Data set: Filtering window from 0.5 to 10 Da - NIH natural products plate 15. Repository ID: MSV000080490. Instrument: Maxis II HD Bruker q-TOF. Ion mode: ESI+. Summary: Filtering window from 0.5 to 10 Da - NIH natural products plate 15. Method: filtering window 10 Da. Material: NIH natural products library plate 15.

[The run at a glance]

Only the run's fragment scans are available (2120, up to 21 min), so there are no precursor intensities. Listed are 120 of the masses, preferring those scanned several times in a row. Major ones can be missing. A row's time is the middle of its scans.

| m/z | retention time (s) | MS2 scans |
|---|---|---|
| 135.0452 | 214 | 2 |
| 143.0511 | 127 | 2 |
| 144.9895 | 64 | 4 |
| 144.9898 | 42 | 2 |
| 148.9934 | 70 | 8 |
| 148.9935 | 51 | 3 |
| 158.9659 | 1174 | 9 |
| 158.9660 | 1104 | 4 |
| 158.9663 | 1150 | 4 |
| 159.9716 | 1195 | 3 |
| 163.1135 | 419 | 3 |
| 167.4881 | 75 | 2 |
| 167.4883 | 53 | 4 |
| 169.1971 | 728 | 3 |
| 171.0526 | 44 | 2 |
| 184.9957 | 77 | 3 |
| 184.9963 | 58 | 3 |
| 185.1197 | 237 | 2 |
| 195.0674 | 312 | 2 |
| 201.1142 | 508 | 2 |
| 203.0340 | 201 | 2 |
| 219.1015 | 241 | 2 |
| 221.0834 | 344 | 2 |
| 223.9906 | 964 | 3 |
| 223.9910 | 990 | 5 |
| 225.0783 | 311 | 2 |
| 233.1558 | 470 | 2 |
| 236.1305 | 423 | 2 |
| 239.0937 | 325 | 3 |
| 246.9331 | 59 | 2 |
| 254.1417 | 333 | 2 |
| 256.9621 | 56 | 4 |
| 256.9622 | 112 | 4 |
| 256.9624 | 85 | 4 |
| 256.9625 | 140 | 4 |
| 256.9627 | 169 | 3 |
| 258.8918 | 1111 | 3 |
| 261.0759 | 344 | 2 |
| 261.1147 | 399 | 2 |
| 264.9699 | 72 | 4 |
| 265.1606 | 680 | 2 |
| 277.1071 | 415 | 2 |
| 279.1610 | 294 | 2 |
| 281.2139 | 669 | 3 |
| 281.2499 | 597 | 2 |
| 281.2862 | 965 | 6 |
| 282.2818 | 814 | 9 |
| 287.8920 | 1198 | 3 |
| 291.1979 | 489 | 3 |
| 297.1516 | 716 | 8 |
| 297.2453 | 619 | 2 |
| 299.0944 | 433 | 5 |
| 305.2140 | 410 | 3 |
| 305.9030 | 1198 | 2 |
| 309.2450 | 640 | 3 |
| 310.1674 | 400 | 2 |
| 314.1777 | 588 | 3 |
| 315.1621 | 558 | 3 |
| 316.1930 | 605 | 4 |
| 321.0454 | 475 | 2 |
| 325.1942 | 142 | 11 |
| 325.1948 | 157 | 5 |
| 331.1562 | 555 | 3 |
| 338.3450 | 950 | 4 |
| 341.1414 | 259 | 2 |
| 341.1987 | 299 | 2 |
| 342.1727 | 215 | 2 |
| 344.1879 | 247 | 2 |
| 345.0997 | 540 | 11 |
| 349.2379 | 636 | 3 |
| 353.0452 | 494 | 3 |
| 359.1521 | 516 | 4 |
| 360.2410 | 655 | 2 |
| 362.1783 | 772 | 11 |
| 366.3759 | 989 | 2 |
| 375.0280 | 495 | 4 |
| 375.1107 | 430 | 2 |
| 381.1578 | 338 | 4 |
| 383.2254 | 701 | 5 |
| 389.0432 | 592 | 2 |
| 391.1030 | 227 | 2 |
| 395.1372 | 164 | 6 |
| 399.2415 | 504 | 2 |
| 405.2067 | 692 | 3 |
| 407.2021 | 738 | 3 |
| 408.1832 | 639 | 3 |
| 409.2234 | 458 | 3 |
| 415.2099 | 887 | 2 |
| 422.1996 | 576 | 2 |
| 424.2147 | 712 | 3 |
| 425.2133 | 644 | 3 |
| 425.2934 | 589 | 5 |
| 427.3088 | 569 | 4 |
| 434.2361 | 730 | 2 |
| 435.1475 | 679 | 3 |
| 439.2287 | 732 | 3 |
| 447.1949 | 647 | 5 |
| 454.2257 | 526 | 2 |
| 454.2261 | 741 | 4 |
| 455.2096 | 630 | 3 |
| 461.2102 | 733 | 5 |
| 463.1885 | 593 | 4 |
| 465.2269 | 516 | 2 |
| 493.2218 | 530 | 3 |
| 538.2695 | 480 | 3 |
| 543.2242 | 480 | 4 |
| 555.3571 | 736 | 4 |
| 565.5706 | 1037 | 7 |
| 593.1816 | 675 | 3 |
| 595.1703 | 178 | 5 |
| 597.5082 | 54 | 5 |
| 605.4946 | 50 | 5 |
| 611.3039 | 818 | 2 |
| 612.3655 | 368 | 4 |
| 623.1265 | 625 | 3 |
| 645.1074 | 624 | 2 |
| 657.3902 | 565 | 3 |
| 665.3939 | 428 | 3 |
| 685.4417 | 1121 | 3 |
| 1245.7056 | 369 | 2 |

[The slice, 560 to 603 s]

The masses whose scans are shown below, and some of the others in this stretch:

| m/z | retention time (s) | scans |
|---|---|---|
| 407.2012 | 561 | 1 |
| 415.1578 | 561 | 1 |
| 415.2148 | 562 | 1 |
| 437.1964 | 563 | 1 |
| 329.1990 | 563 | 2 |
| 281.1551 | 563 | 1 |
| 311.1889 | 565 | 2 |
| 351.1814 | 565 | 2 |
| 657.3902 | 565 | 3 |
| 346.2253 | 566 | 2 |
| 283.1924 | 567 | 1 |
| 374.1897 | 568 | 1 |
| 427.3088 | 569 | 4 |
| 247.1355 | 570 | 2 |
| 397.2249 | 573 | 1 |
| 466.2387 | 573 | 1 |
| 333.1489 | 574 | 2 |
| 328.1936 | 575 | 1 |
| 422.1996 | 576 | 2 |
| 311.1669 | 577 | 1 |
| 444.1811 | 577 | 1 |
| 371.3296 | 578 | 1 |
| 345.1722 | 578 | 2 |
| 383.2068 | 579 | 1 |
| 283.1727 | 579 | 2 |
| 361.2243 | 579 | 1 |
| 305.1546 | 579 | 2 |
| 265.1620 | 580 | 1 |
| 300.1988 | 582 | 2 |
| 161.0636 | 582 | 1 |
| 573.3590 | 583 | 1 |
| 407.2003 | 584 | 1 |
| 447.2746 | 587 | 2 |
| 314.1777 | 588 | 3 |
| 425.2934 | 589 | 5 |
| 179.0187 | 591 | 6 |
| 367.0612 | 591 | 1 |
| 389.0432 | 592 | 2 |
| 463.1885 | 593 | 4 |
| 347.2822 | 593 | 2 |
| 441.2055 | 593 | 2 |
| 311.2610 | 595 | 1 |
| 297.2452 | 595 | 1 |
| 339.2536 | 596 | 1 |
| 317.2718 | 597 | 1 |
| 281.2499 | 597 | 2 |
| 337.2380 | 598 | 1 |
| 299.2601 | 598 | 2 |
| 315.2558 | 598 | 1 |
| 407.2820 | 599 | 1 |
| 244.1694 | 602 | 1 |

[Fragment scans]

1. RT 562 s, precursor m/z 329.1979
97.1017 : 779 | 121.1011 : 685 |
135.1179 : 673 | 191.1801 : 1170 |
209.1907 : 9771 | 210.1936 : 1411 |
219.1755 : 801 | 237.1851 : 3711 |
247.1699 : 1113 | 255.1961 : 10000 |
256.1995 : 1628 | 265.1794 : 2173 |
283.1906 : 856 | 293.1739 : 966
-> Fragments: 265.1794 C16H25O3+, 255.1961 C15H27O3+, 247.1699 C16H23O2+, 237.1851 C15H25O2+, 209.1907 C14H25O+, 191.1801 C14H23+. Putatively 2-[(1S)-1-carboxyundecyl]-5-oxotetrahydrofuran-2-carboxylic acid (C17H28O6, [M+H]+): C(=O)(O)C1(C(CCCCCCCCCC)C(=O)O)CCC(=O)O1 The spectrum does not place double bonds or branches. (Organic acids and derivatives / Carboxylic acids and derivatives)

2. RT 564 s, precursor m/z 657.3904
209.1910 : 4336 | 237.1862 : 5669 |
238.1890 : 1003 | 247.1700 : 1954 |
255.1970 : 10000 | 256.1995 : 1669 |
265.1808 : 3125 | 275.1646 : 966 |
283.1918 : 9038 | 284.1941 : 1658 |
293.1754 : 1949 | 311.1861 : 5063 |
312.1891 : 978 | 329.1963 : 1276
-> Comes out with scan 1, and together they fit one molecule, C17H28O6, as [M+H]+ there and [2M+H]+ here. So this ion is probably C34H57O12+.

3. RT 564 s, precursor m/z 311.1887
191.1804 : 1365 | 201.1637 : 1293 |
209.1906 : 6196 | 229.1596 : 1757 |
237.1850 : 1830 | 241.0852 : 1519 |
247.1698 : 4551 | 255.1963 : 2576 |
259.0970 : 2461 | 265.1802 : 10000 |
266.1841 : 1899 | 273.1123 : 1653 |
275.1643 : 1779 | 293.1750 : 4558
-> Neutral losses: CH2O2 + H2O to 247.1698. Fragments: 293.1750 C17H25O4+, 265.1802 C16H25O3+, 209.1906 C14H25O+. [M+H-H2O]+ of C17H28O6; a weak lead is CCCCCCCCCCC(C(=O)O)C1(C(=O)O)CCC(=O)O1 or something close to it. (p = 0.65).
Possible structures (probability):
  CCCCCCCCCCC(C(=O)O)C1(C(=O)O)CCC(=O)O1 as [M+H-H2O]+ (0.33)
  5-(2,5-dioxofuran-3-yl)-4-methyldodecanoic acid, CCCCCCCC(C1=CC(=O)OC1=O)C(C)CCC(=O)O as [M+H]+ (0.04)
  something else (0.63)

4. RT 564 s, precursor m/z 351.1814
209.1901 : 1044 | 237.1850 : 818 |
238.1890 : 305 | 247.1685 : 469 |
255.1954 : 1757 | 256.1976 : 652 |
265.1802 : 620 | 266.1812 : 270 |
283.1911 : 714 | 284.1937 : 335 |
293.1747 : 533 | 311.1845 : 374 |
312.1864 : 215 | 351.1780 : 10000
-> Appears at about the same time as scan 1, and together they fit one molecule, C17H28O6, as [M+H]+ there and [M+Na]+ here. From this scan alone: Neutral losses: C3H2O3 to 265.1802. [M+Na]+ of C17H28O6; a weak lead is CCCCCCCCCCC(C(=O)O)C1(C(=O)O)CCC(=O)O1 or something close to it. This ion alone may not settle the call. (p = 0.60)

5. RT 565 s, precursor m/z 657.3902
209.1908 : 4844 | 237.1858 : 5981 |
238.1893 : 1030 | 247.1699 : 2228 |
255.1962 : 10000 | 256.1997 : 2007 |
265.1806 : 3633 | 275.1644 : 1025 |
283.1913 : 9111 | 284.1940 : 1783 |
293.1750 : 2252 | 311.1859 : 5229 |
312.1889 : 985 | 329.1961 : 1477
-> Appears at about the same time as scan 1, and together they fit one molecule, C17H28O6, as [M+H]+ there and [2M+H]+ here. The ion is then C34H57O12+.

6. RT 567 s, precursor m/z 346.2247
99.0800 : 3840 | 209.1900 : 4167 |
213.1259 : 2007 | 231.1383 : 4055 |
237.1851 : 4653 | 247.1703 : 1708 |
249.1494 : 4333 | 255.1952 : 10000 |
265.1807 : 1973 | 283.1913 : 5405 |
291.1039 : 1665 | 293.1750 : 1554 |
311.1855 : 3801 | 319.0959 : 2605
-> Comes out with scan 1, and the two masses fit one molecule, C17H28O6, as [M+H]+ there and [M+NH4]+ here. Going by this scan only: Neutral losses: H2O + NH3 to 311.1855. Peaks explained: 283.1913 C16H27O4+, 255.1952 C15H27O3+, 249.1494 C15H21O3+, 237.1851 C15H25O2+, 231.1383 C15H19O2+, 209.1900 C14H25O+. [M+NH4]+ of C17H28O6; a weak lead is CCCCCCCCCCC(C(=O)O)C1(C(=O)O)CCC(=O)O1 or something close to it. (p = 0.66) Likely class: Carboxylic acids and derivatives.

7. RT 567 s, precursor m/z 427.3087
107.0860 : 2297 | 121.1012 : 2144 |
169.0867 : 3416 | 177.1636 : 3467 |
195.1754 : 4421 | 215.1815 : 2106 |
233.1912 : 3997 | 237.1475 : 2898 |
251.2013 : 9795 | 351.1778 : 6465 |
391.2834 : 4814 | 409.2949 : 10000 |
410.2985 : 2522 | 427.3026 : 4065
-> Assigned ions: 409.2949 C24H41O5+, 391.2834 C24H39O4+, 251.2013 C16H27O2+, 195.1754 C13H23O+. Ion formula C24H43O6+; adduct and structure open. (p = 0.90)

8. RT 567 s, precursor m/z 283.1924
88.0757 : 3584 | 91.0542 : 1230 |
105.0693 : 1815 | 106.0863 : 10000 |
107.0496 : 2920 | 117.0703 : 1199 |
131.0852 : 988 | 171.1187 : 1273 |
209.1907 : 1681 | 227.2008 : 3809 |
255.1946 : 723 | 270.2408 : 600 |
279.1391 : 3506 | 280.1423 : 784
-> Neutral losses: C2H2O3 to 209.1907. Ion formula C16H27O4+; adduct and structure open. A better scan would help confirm this. Much of the strong signal is not assigned to this ion.

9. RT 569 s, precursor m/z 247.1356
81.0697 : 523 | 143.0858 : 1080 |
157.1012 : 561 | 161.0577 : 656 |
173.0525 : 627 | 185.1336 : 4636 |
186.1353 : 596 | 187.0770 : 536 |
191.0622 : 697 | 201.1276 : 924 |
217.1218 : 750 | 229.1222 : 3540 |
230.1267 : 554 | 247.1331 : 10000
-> Assigned product ions: 229.1222 C15H17O2+, 201.1276 C14H17O+, 185.1336 C14H17+, 143.0858 C11H11+. Ion formula C15H19O3+; adduct and structure open. (p = 1.00)

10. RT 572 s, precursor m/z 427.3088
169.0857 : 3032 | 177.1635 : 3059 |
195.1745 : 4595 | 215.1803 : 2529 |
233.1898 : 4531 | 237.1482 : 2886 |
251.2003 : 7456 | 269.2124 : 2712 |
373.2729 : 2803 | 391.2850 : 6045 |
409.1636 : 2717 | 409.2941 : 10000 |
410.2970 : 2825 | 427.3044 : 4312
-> Assigned product ions: 409.2941 C24H41O5+, 251.2003 C16H27O2+. Ion formula C24H43O6+; adduct and structure open. (p = 0.90)

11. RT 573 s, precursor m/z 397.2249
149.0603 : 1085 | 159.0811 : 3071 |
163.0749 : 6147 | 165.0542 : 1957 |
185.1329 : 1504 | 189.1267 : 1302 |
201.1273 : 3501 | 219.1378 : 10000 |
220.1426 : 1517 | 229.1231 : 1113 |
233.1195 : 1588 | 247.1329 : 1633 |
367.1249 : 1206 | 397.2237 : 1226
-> Assigned ions: 219.1378 C14H19O2+, 163.0749 C10H11O2+. Best ion formula, uncertain: C21H33O7+. (p = 0.79)

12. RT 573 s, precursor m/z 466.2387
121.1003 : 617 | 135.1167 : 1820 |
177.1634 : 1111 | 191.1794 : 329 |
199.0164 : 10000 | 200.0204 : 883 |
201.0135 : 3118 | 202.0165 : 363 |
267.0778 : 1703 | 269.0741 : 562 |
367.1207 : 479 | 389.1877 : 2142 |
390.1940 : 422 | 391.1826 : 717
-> Peaks explained: 389.1877 C23H30ClO3+, 267.0778 C14H16ClO3+, 199.0164 C9H8ClO3+, 177.1634 C13H21+, 135.1167 C10H15+. Likely formula C25H33ClO5 ([M+NH4]+, ion C25H37ClNO5+). (p = 0.93).
Possible structures for C25H33ClO5 [M+NH4]+ (probability):
  CC(=O)Oc1c(Cl)c(C)c(C=O)c(O)c1CC=C(C)CCC1(C)C(C)CCC(=O)C1C (0.47)
  CC(=O)OC1CCC(C)C(C)(C=CC(C)=CCc2c(O)c(Cl)c(C)c(C=O)c2O)C1C (in silico) (0.06)
  something else (0.47)

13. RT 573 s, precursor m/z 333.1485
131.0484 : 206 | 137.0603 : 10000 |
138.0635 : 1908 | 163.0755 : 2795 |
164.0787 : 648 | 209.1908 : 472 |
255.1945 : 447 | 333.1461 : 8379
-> Best ion formula, uncertain: C20H22NaO3+. This ion alone may not settle the call. (p = 0.82)

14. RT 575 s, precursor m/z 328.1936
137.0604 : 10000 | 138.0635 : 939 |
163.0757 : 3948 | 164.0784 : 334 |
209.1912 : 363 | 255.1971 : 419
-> Assigned ions: 163.0757 C10H11O2+, 137.0604 C8H9O2+. Best ion formula, uncertain: C20H26NO3+. (p = 0.84).
Possible structures for C20H22O3 [M+NH4]+ (probability):
  7-(4''-hydroxy-3''-methoxyphenyl)-1-phenyl-4E-heptene-3-one, COc1cc(CCC=CC(=O)CCc2ccccc2)ccc1O (0.28)
  something else (0.72)

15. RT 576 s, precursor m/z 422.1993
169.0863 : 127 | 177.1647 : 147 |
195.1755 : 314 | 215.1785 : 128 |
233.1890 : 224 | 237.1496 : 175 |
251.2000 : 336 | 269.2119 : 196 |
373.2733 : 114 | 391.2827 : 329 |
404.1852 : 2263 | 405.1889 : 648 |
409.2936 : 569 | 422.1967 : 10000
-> Neutral losses: H2O to 404.1852. Best ion formula, uncertain: C26H24N5O+. A better scan would help confirm this.

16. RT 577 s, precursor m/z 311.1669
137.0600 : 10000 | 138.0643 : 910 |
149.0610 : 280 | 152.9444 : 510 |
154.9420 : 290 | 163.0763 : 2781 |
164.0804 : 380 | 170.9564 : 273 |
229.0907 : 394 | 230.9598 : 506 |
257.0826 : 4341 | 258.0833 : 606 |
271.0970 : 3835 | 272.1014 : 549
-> Best ion formula, uncertain: C20H23O3+. This ion alone may not settle the call. (p = 0.77)

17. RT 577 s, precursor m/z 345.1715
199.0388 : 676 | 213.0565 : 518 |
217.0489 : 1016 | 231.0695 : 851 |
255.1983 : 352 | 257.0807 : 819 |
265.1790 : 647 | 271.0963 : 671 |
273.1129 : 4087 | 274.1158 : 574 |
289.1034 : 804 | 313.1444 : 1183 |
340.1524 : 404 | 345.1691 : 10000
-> Neutral losses: CH4O to 313.1444. Best ion formula, uncertain: C20H25O5+. A better scan would help confirm this. (p = 0.77)

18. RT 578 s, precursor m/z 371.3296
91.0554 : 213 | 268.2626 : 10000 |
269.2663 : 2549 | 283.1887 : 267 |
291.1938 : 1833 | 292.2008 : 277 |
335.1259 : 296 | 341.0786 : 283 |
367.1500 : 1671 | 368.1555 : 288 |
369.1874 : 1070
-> Ion formula C21H43N2O3+; adduct and structure open. A better scan would help confirm this. (p = 0.96)

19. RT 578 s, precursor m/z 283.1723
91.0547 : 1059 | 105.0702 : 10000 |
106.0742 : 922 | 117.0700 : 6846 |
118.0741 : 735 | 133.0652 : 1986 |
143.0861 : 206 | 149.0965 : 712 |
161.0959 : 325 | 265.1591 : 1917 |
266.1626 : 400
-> Neutral losses: H2O to 265.1591. Fragment formulas: 117.0700 C9H9+, 105.0702 C8H9+. Likely formula C19H22O2 ([M+H]+, ion C19H23O2+). (p = 0.76).
Possible structures for C19H22O2 [M+H]+ (probability):
  5-hydroxy-1,7-diphenylheptan-3-one, O=C(CCc1ccccc1)CC(O)CCc1ccccc1 (0.17)
  something else (0.83)

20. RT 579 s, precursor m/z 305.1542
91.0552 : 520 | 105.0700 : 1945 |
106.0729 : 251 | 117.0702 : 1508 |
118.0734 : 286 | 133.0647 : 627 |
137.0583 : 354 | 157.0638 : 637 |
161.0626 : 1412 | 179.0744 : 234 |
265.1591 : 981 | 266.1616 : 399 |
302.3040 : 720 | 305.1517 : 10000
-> Appears at about the same time as scan 19, and together they fit one molecule, C19H22O2, as [M+H]+ there and [M+Na]+ here. That would make the ion C19H22NaO2+.

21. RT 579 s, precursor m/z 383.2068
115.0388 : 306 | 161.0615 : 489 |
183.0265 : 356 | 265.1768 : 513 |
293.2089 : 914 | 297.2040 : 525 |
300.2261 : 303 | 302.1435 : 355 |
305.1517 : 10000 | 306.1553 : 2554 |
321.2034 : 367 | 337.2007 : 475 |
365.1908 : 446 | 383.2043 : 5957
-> Ion formula C18H32NaO7+; adduct and structure open. This ion alone may not settle the call. Much of the strong signal is not assigned to this ion.

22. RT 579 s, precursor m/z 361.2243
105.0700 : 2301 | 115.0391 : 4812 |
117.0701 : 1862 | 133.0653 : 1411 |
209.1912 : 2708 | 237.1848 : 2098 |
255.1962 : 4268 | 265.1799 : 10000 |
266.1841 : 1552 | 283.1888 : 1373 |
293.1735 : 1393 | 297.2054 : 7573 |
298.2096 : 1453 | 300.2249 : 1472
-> Peaks explained: 297.2054 C17H29O4+, 265.1799 C16H25O3+, 115.0391 C5H7O3+. [M+H]+ of C18H32O7; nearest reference O=C(CCC(O)(C(=O)O)C(CCCCCCCCCC)C(=O)O)OC, or a close isomer. The spectrum does not place double bonds or branches. Compound class: Organic acids and derivatives > Carboxylic acids and derivatives.

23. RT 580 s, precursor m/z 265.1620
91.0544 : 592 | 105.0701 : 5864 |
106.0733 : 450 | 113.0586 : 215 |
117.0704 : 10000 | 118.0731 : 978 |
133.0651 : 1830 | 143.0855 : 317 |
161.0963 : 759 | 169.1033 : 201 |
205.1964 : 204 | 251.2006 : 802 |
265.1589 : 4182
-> Elutes with scan 19, and the two masses fit one molecule, C19H22O2, as [M+H]+ there and [M+H-H2O]+ here. That would make the ion C19H21O+.

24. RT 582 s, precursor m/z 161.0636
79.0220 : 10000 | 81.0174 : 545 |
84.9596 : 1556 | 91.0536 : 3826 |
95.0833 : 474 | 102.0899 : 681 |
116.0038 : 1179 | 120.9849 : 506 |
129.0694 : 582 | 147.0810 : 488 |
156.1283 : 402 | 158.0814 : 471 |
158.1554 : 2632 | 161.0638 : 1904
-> Neutral losses: C2H7N to 116.0038. No confident formula. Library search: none.

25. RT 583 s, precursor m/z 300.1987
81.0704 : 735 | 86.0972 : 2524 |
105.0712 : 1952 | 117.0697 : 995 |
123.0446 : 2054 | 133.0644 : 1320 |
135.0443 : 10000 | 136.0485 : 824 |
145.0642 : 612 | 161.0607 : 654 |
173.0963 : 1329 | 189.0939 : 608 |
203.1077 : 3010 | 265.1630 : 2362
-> Comes out with scan 19, and together they fit one molecule, C19H22O2, as [M+H]+ there and [M+NH4]+ here. The ion is then C19H26NO2+.

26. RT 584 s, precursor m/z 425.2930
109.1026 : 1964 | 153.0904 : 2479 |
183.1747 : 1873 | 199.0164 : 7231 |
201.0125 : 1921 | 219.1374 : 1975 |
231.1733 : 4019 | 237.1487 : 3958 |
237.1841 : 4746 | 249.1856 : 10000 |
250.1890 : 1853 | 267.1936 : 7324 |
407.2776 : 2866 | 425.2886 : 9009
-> No confident formula. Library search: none.

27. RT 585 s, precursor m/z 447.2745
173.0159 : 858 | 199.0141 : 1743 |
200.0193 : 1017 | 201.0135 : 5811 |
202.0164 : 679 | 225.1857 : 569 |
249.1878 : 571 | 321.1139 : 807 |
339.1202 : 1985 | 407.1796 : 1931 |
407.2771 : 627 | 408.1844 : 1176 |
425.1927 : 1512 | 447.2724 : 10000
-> Best ion formula, uncertain: C24H40NaO6+. This ion alone may not settle the call. Much of the strong signal is not assigned to this ion.

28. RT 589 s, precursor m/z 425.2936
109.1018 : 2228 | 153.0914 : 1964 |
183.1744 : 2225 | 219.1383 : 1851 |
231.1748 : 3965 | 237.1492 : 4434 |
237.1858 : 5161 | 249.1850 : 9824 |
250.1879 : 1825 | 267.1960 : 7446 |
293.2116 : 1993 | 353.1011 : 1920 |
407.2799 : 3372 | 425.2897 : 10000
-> Assigned product ions: 407.2799 C24H39O5+, 267.1960 C16H27O3+, 249.1850 C16H25O2+, 237.1858 C15H25O2+, 237.1492 C14H21O3+, 231.1748 C16H23O+. Ion formula C24H41O6+; adduct and structure open. (p = 0.95)

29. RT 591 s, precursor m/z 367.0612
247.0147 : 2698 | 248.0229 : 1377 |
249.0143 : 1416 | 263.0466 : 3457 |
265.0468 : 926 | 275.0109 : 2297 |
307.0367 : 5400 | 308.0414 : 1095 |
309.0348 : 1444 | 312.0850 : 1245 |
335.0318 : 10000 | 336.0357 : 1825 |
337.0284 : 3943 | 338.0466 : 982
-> Neutral losses: CH4O to 335.0318, C2H4O2 to 307.0367. Fragments: 335.0318 C16H12ClO6+, 307.0367 C15H12ClO5+, 263.0466 C14H12ClO3+. Likely formula C17H15ClO7 ([M+H]+, ion C17H16ClO7+). (p = 0.89)

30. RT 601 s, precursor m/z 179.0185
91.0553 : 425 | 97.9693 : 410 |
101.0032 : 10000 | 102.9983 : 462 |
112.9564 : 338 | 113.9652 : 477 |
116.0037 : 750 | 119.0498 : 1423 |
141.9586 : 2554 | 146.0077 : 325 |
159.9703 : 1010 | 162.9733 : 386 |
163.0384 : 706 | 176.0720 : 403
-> Ion formula C4H12NaO2S2+; adduct and structure open. A better scan would help confirm this. (p = 0.91)

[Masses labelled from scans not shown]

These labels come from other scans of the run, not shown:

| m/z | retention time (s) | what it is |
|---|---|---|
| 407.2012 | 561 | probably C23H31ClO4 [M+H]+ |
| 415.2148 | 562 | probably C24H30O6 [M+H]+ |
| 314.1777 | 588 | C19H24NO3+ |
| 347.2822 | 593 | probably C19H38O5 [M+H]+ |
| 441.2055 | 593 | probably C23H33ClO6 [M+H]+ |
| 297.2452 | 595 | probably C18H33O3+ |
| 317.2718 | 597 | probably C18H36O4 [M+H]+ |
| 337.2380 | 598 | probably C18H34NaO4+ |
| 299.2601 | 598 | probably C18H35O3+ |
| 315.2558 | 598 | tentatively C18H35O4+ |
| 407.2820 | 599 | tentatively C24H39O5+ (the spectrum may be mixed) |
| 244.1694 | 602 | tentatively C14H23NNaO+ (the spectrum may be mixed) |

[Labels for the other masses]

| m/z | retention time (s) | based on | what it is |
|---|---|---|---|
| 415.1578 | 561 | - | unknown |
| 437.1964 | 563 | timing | probably [M+Na]+ of the molecule that gives 415.2148 (C24H30O6) |
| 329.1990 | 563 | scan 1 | putatively 2-[(1S)-1-carboxyundecyl]-5-oxotetrahydrofuran-2-carboxylic acid or an isomer, C17H28O6 [M+H]+ |
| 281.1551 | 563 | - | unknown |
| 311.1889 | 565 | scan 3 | tentatively CCCCCCCCCCC(C(=O)O)C1(C(=O)O)CCC(=O)O1 or an isomer, C17H28O6 [M+H-H2O]+ |
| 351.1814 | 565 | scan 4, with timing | tentatively CCCCCCCCCCC(C(=O)O)C1(C(=O)O)CCC(=O)O1 or an isomer, C17H28O6 [M+Na]+, though it may just be [M+Na]+ of the molecule that gives 329.1990 (C17H28O6) |
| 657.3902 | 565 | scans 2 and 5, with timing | probably [2M+H]+ of the molecule that gives 329.1990 (C17H28O6) |
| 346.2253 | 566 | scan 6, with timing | tentatively CCCCCCCCCCC(C(=O)O)C1(C(=O)O)CCC(=O)O1 or an isomer, C17H28O6 [M+NH4]+, though it may just be [M+NH4]+ of the molecule that gives 329.1990 (C17H28O6) |
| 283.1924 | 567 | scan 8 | probably C16H27O4+ (the spectrum may be mixed) |
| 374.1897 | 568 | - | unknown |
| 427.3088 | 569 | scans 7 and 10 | C24H43O6+ |
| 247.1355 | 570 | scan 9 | C15H19O3+ |
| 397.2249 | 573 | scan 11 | tentatively C21H33O7+ |
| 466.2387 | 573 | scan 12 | probably C25H33ClO5 [M+NH4]+ |
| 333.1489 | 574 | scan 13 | tentatively C20H22NaO3+ |
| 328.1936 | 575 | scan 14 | tentatively C20H26NO3+ |
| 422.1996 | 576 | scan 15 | tentatively C26H24N5O+ |
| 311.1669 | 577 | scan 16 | tentatively C20H23O3+ |
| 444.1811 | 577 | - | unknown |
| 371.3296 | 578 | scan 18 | probably C21H43N2O3+ |
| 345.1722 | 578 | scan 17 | tentatively C20H25O5+ |
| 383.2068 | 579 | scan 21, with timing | probably [M+Na]+ of the molecule that gives 361.2243 (tentatively CCCCCCCCCCC(C(=O)O)C(O)(CCC(=O)OC)C(=O)O or an isomer) |
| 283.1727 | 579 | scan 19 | probably C19H22O2 [M+H]+ |
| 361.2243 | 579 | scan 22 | tentatively CCCCCCCCCCC(C(=O)O)C(O)(CCC(=O)OC)C(=O)O or an isomer, C18H32O7 [M+H]+ |
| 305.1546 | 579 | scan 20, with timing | probably [M+Na]+ of the molecule that gives 283.1727 (C19H22O2) |
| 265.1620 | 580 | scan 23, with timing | probably [M+H-H2O]+ of the molecule that gives 283.1727 (C19H22O2) |
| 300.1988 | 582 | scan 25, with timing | probably [M+NH4]+ of the molecule that gives 283.1727 (C19H22O2) |
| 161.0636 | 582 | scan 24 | unknown |
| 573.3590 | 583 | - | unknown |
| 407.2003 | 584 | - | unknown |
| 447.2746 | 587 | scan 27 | tentatively C24H40NaO6+ (the spectrum may be mixed) |
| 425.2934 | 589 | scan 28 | C24H41O6+ |
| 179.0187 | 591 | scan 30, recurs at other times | probably C4H12NaO2S2+ (perhaps background, or a peak's tail) |
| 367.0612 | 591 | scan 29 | probably C17H15ClO7 [M+H]+ |
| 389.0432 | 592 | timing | probably [M+Na]+ of the molecule that gives 367.0612 (C17H15ClO7) |
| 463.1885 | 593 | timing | probably [M+Na]+ of the molecule that gives 441.2055 (C23H33ClO6) |
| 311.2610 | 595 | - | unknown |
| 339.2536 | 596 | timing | probably [M+Na]+ of the molecule that gives 317.2718 (C18H36O4) |
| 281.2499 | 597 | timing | probably [M+H-2H2O]+ of the molecule that gives 317.2718 (C18H36O4) |

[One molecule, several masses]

- At 562 s, 2 masses probably come from one molecule, C24H30O6: 415.2148 [M+H]+ and 437.1964 [M+Na]+.
- At 563 s, 2 masses probably come from one molecule, putatively 2-[(1S)-1-carboxyundecyl]-5-oxotetrahydrofuran-2-carboxylic acid or an isomer (C17H28O6): 329.1990 [M+H]+ and 657.3902 [2M+H]+.
- At 579 s, 4 masses probably come from one molecule, C19H22O2: 283.1727 [M+H]+, 305.1546 [M+Na]+, 300.1988 [M+NH4]+ and 265.1620 [M+H-H2O]+.
- At 579 s, 2 masses probably come from one molecule, tentatively CCCCCCCCCCC(C(=O)O)C(O)(CCC(=O)OC)C(=O)O or an isomer (C18H32O7): 361.2243 [M+H]+ and 383.2068 [M+Na]+.
- At 591 s, 2 masses probably come from one molecule, C17H15ClO7: 367.0612 [M+H]+ and 389.0432 [M+Na]+.
- At 593 s, 2 masses probably come from one molecule, C23H33ClO6: 441.2055 [M+H]+ and 463.1885 [M+Na]+.
- At 597 s, 3 masses probably come from one molecule, C18H36O4: 317.2718 [M+H]+, 339.2536 [M+Na]+ and 281.2499 [M+H-2H2O]+.